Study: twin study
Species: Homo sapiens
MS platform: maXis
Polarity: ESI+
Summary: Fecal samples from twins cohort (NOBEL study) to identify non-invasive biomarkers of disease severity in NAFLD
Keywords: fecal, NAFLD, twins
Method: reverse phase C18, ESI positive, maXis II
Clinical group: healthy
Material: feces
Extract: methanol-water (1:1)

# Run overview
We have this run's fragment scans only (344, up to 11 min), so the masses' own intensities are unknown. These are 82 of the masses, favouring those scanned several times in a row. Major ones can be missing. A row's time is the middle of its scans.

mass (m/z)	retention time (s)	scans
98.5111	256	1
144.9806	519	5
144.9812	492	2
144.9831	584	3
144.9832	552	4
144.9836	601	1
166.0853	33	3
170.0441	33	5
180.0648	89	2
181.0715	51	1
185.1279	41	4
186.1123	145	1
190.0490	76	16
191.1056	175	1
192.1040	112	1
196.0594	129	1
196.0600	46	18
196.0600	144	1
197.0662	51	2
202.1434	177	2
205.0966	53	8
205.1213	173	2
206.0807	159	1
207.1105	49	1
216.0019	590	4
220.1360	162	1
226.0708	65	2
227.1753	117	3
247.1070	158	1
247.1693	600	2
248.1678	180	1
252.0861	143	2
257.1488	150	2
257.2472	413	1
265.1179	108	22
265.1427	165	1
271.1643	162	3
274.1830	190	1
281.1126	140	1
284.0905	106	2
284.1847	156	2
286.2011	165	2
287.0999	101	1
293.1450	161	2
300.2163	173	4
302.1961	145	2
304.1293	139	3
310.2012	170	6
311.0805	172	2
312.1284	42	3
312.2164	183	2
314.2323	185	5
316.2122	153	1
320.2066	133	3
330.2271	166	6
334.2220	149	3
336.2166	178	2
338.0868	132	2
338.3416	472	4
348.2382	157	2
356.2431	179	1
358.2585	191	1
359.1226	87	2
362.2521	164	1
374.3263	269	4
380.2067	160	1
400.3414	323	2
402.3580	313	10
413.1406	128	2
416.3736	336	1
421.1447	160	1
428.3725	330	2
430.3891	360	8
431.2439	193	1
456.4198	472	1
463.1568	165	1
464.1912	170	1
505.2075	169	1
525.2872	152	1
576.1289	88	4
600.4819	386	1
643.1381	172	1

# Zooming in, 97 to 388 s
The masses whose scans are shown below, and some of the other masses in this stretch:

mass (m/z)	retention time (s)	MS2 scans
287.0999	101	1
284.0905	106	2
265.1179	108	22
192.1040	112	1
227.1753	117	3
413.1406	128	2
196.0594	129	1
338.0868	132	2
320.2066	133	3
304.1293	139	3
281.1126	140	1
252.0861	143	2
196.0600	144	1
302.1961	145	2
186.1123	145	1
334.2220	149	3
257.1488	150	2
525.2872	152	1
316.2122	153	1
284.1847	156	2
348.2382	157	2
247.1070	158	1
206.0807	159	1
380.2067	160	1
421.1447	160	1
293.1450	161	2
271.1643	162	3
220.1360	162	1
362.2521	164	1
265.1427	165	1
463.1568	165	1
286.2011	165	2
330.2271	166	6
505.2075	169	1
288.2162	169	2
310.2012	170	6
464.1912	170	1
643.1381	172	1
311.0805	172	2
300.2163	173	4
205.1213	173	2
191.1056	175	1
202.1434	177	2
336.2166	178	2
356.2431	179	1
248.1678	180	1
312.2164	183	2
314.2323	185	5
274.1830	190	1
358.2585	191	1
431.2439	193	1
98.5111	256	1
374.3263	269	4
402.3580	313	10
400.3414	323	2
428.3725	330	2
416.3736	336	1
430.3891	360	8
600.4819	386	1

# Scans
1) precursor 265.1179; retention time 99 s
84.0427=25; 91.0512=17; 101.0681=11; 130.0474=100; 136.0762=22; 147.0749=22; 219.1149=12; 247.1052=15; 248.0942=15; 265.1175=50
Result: The ion is C13H17N2O4+. This scan alone may not settle the call.

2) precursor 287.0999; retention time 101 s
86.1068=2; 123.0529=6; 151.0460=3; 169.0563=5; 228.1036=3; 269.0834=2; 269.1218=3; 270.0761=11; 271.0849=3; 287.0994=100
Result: The ion is C13H16N2NaO4+.

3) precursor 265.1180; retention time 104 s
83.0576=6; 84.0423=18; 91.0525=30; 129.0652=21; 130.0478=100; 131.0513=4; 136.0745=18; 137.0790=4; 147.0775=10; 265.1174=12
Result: The ion is C13H17N2O4+. This scan alone may not settle the call. Some main peaks are unassigned, so the spectrum may be mixed.

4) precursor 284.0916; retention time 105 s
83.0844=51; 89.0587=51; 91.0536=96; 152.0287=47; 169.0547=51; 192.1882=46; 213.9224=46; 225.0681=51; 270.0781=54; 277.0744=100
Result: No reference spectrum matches. No formula scored well. Fragments with one fitting formula: 91.0536 C7H7+, 89.0587 C4H9O2+, 83.0844 C6H11+.

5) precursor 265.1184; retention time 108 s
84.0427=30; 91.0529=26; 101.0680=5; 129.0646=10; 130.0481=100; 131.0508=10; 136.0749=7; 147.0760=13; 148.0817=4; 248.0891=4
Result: The ion is C13H17N2O4+. This scan alone may not settle the call. Some main peaks are unassigned, so the spectrum may be mixed.

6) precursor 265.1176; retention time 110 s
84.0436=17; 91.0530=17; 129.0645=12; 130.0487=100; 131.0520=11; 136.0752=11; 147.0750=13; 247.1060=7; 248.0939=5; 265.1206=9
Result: Neutral formula C13H16N2O4 ([M+H]+); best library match Phenylacetylglutamine, SMILES NC(=O)CCC(NC(=O)Cc1ccccc1)C(=O)O. Compound class: Carboxylic acids and derivatives.

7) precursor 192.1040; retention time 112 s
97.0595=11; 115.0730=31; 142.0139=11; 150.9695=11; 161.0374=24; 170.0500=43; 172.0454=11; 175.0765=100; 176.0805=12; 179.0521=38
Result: Tentative composition C8H18NO2S+. The call may need more than this one scan. Some main peaks are unassigned, so the spectrum may be mixed.

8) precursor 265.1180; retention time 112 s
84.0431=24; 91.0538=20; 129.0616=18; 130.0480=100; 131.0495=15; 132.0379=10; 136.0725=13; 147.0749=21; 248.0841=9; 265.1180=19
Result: The ion is C13H17N2O4+. This scan alone may not settle the call. Some main peaks are unassigned, so the spectrum may be mixed.

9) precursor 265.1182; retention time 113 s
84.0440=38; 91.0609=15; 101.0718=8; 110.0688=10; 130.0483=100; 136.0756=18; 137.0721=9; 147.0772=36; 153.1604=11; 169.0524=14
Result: The ion is C13H17N2O4+. This scan alone may not settle the call. Some main peaks are unassigned, so the spectrum may be mixed.

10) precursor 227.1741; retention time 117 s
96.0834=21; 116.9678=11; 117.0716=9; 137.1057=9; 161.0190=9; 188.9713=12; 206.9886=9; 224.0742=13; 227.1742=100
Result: Tentative composition C12H23N2O2+. This scan alone may not settle the call.

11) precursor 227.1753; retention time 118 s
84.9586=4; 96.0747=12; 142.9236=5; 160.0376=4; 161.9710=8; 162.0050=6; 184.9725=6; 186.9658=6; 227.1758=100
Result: Tentative composition C12H23N2O2+. This scan alone may not settle the call.

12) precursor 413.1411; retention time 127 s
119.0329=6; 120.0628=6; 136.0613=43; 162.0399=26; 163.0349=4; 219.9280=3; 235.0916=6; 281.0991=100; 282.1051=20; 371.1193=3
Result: [M+H]+ of C15H20N6O8. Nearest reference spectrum N6-Threonylcarbamoyladenosine, C(=O)(O)C(NC(=O)Nc1ncnc2c1ncn2C1OC(CO)C(O)C1O)C(C)O; the fit is partial, so an isomer is as likely. (Nucleosides, nucleotides, and analogues / Purine nucleosides)

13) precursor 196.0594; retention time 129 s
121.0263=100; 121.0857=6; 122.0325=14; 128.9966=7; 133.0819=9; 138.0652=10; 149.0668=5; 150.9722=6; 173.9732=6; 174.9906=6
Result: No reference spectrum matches. No formula scored well. Neutral losses: C2H5NO2 to 121.0263. Fragments with one fitting formula: 138.0652 C6H8N3O+, 121.0857 C5H13O3+.

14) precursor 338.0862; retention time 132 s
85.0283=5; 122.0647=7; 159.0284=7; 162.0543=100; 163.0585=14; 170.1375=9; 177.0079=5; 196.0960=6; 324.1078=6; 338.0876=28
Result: Tentative composition C15H16NO8+. This scan alone may not settle the call. Estimated probability 0.85.

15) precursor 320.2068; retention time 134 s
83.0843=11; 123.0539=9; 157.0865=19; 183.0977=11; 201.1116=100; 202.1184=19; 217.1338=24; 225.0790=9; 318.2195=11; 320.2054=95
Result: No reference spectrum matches. Candidate ion formulas, none certain: C15H30NO6+ 0.16. Fragments with one fitting formula: 83.0843 C6H11+.

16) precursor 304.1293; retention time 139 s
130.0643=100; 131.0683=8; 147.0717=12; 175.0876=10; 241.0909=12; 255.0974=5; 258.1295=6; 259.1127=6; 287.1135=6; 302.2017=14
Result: Likely formula C15H17N3O4 ([M+H]+, ion C15H18N3O4+). Estimated probability 0.94. Class: Carboxylic acids and derivatives.
Structure candidates for C15H17N3O4 [M+H]+, most likely first:
  indol-3-ylacetylglutamine, NC(=O)CCC(NC(=O)Cc1c[nH]c2ccccc12)C(=O)O, p=14%
  not listed, p=86%

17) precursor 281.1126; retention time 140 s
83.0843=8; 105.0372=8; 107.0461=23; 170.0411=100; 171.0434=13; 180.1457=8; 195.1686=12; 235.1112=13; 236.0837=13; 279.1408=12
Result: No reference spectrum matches. No formula scored well. Fragments with one fitting formula: 83.0843 C6H11+.

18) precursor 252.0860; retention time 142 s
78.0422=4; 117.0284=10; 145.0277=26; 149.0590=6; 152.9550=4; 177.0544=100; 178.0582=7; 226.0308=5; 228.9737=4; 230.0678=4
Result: Tentative composition C12H14NO5+. This scan alone may not settle the call. Estimated probability 0.89.

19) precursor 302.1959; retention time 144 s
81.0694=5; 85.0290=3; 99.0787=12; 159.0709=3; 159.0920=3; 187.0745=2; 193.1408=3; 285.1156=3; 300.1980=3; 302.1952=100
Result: Tentative composition C15H28NO5+.

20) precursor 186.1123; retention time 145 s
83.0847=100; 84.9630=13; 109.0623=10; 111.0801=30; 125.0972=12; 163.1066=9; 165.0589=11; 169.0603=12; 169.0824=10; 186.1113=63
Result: The ion is C9H16NO3+. Estimated probability 0.98.

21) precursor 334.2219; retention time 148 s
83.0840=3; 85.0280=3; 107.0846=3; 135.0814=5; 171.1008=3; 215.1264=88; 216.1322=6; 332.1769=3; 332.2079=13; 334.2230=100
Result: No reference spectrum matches. Candidate ion formulas, none certain: C16H32NO6+ 0.90. Top candidate: [M+H]+ of C16H31NO6.

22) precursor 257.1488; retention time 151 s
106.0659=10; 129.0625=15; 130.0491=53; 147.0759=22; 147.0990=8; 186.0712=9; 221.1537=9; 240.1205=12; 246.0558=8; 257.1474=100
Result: Likely formula C12H20N2O4 ([M+H]+, ion C12H21N2O4+).

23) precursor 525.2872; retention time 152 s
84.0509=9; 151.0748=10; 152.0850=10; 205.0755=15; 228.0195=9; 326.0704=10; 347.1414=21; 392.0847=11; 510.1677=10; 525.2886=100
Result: The ion is C22H46NaO12+. Another ion of the same compound would help confirm this.

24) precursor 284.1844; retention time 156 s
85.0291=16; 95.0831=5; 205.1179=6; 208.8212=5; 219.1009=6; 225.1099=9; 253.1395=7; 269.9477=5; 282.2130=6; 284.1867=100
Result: Level 3: CAR 8:2 | C15H25NO4 | [M+H]+. Double-bond position and branching are not determined.

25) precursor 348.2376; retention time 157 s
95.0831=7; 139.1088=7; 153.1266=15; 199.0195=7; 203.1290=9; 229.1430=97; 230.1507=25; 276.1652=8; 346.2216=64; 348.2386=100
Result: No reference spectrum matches. Candidate ion formulas, none certain: C17H34NO6+ 0.59.

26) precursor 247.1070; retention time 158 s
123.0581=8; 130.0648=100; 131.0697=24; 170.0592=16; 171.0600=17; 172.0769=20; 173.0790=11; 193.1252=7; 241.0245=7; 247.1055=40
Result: Likely formula C13H14N2O3 ([M+H]+, ion C13H15N2O3+). Estimated probability 0.96.
Structure candidates for C13H14N2O3 [M+H]+, most likely first:
  Indole-3-acetyl-L-alanine, CC(NC(=O)Cc1c[nH]c2ccccc12)C(=O)O, p=34%
  not listed, p=66%

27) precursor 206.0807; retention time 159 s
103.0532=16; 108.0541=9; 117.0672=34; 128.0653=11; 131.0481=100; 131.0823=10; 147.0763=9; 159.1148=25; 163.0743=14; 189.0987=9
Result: Tentative composition C11H12NO3+. Estimated probability 0.79.

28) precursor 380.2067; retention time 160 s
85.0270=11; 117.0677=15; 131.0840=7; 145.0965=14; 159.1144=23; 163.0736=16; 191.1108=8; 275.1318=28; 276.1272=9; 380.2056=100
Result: Tentative composition C20H30NO6+. This scan alone may not settle the call.

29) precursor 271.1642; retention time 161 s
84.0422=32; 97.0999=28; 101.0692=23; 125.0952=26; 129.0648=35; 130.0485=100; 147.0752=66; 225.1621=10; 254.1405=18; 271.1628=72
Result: The ion is C13H23N2O4+. Estimated probability 1.00. Class: Carboxylic acids and derivatives.

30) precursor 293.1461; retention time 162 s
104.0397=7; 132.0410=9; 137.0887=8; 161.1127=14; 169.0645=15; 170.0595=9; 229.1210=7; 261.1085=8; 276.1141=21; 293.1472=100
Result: The ion is C13H22N2NaO4+. Another ion of the same compound would help confirm this.

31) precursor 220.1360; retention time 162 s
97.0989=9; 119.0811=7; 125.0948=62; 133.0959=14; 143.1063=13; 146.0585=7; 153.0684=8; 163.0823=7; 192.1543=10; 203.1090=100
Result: Tentative composition C10H22NO2S+. The call may need more than this one scan. Estimated probability 0.80.

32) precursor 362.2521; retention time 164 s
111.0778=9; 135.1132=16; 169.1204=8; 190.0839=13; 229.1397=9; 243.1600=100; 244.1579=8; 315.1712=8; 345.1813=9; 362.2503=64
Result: Tentative composition C18H36NO6+. The call may need more than this one scan. Estimated probability 0.65.

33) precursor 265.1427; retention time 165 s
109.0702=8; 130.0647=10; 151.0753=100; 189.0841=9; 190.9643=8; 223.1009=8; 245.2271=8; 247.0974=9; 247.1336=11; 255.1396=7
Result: [M+H]+ of C15H20O4; best candidate, uncertain: Gamma-CEHC, Cc1c(O)cc2c(c1C)OC(C)(CCC(=O)O)CC2. Estimated probability 0.52.
Structure candidates for C15H20O4 [M+H]+, most likely first:
  Gamma-CEHC, Cc1c(O)cc2c(c1C)OC(C)(CCC(=O)O)CC2, p=52%
  Cc1cc(O)c(C)c2c1OC(C)(CCC(=O)O)CC2, p=24%
  Cc1cc2c(c(C)c1O)CCC(C)(CCC(=O)O)O2, p=5%
  not listed, p=19%

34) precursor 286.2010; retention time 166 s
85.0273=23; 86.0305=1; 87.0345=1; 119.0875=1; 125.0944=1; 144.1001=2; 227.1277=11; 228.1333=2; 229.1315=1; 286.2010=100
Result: The ion is C15H28NO4+. Estimated probability 1.00. Class: Fatty Acyls.

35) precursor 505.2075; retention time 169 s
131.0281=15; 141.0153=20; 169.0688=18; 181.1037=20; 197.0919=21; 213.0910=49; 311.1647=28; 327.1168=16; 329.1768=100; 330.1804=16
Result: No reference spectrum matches. No formula scored well. Neutral losses: C6H8O6 to 329.1768, C12H20O10 to 181.1037.

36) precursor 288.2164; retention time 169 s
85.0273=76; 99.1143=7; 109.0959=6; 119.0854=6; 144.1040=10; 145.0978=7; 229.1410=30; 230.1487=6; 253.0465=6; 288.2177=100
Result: The ion is C15H30NO4+. Estimated probability 0.99. Class: Fatty Acyls.

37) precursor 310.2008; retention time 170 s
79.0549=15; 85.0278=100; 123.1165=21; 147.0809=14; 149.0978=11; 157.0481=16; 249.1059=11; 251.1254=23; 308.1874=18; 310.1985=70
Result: The ion is C17H28NO4+. Estimated probability 0.99. Class: Fatty Acyls.

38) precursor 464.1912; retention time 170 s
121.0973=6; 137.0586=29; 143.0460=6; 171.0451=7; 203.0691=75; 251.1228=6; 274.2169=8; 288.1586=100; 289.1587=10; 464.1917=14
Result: Likely formula C23H29NO9 ([M+H]+, ion C23H30NO9+). Estimated probability 0.92. Class: Organooxygen compounds.
Structure candidates for C23H29NO9 [M+H]+, most likely first:
  COc1cc(C=CC=CC(=O)N2CCCCC2)ccc1OC1OC(C(=O)O)C(O)C(O)C1O (in silico), p=21%
  COc1ccc(C=CC=CC(=O)N2CCCCC2)cc1OC1OC(C(=O)O)C(O)C(O)C1O (in silico), p=3%
  not listed, p=76%

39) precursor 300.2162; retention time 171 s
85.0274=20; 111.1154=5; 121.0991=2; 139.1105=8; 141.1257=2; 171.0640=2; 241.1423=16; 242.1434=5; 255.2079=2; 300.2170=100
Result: The ion is C16H30NO4+. Estimated probability 0.99. Class: Fatty Acyls.

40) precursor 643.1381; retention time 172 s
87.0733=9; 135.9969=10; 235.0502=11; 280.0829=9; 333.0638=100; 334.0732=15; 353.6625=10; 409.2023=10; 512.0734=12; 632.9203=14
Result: Likely Sulfadimethoxine, COc1cc(NS(=O)(=O)c2ccc(N)cc2)nc(OC)n1 or a close isomer (C12H14N4O4S, [2M+Na]+). Estimated probability 0.81. Class: Benzene and substituted derivatives. Another ion of the same compound would help confirm this.

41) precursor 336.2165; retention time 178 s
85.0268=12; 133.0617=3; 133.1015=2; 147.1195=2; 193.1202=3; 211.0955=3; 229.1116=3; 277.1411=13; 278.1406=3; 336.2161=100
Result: Likely formula C19H29NO4 ([M+H]+, ion C19H30NO4+).

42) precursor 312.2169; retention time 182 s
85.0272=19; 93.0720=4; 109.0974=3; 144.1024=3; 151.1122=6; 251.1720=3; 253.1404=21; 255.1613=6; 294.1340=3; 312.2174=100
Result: CAR 10:2, C17H29NO4, [M+H]+; acylcarnitine by its class-specific fragments. Double-bond position and branching are not determined.

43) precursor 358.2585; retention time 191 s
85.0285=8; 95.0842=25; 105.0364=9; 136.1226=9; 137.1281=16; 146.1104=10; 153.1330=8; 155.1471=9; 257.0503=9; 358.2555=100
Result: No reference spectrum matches. No formula scored well. Fragments with one fitting formula: 85.0285 C4H5O2+.

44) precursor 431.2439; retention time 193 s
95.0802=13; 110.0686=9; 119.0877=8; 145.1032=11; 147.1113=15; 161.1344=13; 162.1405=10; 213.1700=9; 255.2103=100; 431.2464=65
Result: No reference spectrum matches. No formula scored well. Neutral losses: C6H8O6 to 255.2103. Fragments with one fitting formula: 147.1113 C6H15N2O2+.

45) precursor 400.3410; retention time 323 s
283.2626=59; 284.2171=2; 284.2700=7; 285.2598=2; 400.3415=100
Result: The ion is C23H46NO4+. Estimated probability 0.94.

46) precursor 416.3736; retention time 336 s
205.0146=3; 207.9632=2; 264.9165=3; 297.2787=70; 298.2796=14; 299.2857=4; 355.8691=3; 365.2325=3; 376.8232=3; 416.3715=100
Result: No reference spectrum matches. Candidate ion formulas, none certain: C24H50NO4+ 0.13.

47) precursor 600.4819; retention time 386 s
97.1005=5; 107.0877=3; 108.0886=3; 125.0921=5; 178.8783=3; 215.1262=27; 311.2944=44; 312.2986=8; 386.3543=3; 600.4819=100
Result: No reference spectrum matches. No formula scored well. Fragments with one fitting formula: 97.1005 C7H13+.

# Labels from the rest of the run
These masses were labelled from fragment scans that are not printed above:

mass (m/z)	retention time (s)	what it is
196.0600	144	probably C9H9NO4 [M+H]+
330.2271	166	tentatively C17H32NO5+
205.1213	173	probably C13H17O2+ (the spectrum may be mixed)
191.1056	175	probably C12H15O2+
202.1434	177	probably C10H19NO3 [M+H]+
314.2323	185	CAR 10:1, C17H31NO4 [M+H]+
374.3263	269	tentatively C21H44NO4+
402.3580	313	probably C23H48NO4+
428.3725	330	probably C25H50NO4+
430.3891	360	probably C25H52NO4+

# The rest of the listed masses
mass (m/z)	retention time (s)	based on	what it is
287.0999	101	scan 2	probably C13H16N2NaO4+
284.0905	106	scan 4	not assigned
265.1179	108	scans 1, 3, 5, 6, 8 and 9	putatively Phenylacetylglutamine, C13H16N2O4 [M+H]+
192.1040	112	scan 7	tentatively C8H18NO2S+ (the spectrum may be mixed)
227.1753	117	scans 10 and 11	tentatively C12H23N2O2+
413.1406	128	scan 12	tentatively N6-Threonylcarbamoyladenosine or an isomer, C15H20N6O8 [M+H]+
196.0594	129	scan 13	not assigned
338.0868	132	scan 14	tentatively C15H16NO8+
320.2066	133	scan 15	not assigned
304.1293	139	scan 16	probably C15H17N3O4 [M+H]+
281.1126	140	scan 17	not assigned
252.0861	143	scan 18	tentatively C12H14NO5+
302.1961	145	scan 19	tentatively C15H28NO5+
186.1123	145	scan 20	C9H16NO3+
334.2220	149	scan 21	not assigned
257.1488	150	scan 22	probably C12H20N2O4 [M+H]+
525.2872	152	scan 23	probably C22H46NaO12+
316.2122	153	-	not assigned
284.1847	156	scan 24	CAR 8:2, C15H25NO4 [M+H]+
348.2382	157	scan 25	not assigned
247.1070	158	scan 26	probably C13H14N2O3 [M+H]+
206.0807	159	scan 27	tentatively C11H12NO3+
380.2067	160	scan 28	tentatively C20H30NO6+
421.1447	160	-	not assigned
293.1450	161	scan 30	probably C13H22N2NaO4+
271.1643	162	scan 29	C13H23N2O4+
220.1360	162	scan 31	tentatively C10H22NO2S+
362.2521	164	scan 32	tentatively C18H36NO6+
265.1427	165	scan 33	tentatively Gamma-CEHC, C15H20O4 [M+H]+
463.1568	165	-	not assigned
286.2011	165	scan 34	C15H28NO4+
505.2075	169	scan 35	not assigned
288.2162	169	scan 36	C15H30NO4+
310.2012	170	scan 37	C17H28NO4+
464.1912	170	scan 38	probably C23H29NO9 [M+H]+
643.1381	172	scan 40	likely Sulfadimethoxine or an isomer, C12H14N4O4S [2M+Na]+, often an added standard
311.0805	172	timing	probably [M+H]+ of the molecule that gives 643.1381 (likely Sulfadimethoxine or an isomer), often an added standard
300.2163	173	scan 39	C16H30NO4+
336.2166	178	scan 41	probably C19H29NO4 [M+H]+
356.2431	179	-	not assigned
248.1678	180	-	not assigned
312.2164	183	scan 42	CAR 10:2, C17H29NO4 [M+H]+
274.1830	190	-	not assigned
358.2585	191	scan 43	not assigned
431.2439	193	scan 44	not assigned
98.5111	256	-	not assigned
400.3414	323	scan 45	C23H46NO4+
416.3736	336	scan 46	not assigned
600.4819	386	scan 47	not assigned

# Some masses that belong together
- At 172 s, 2 masses probably come from one molecule, likely Sulfadimethoxine or an isomer (C12H14N4O4S), often an added standard: 643.1381 [2M+Na]+ and 311.0805 [M+H]+.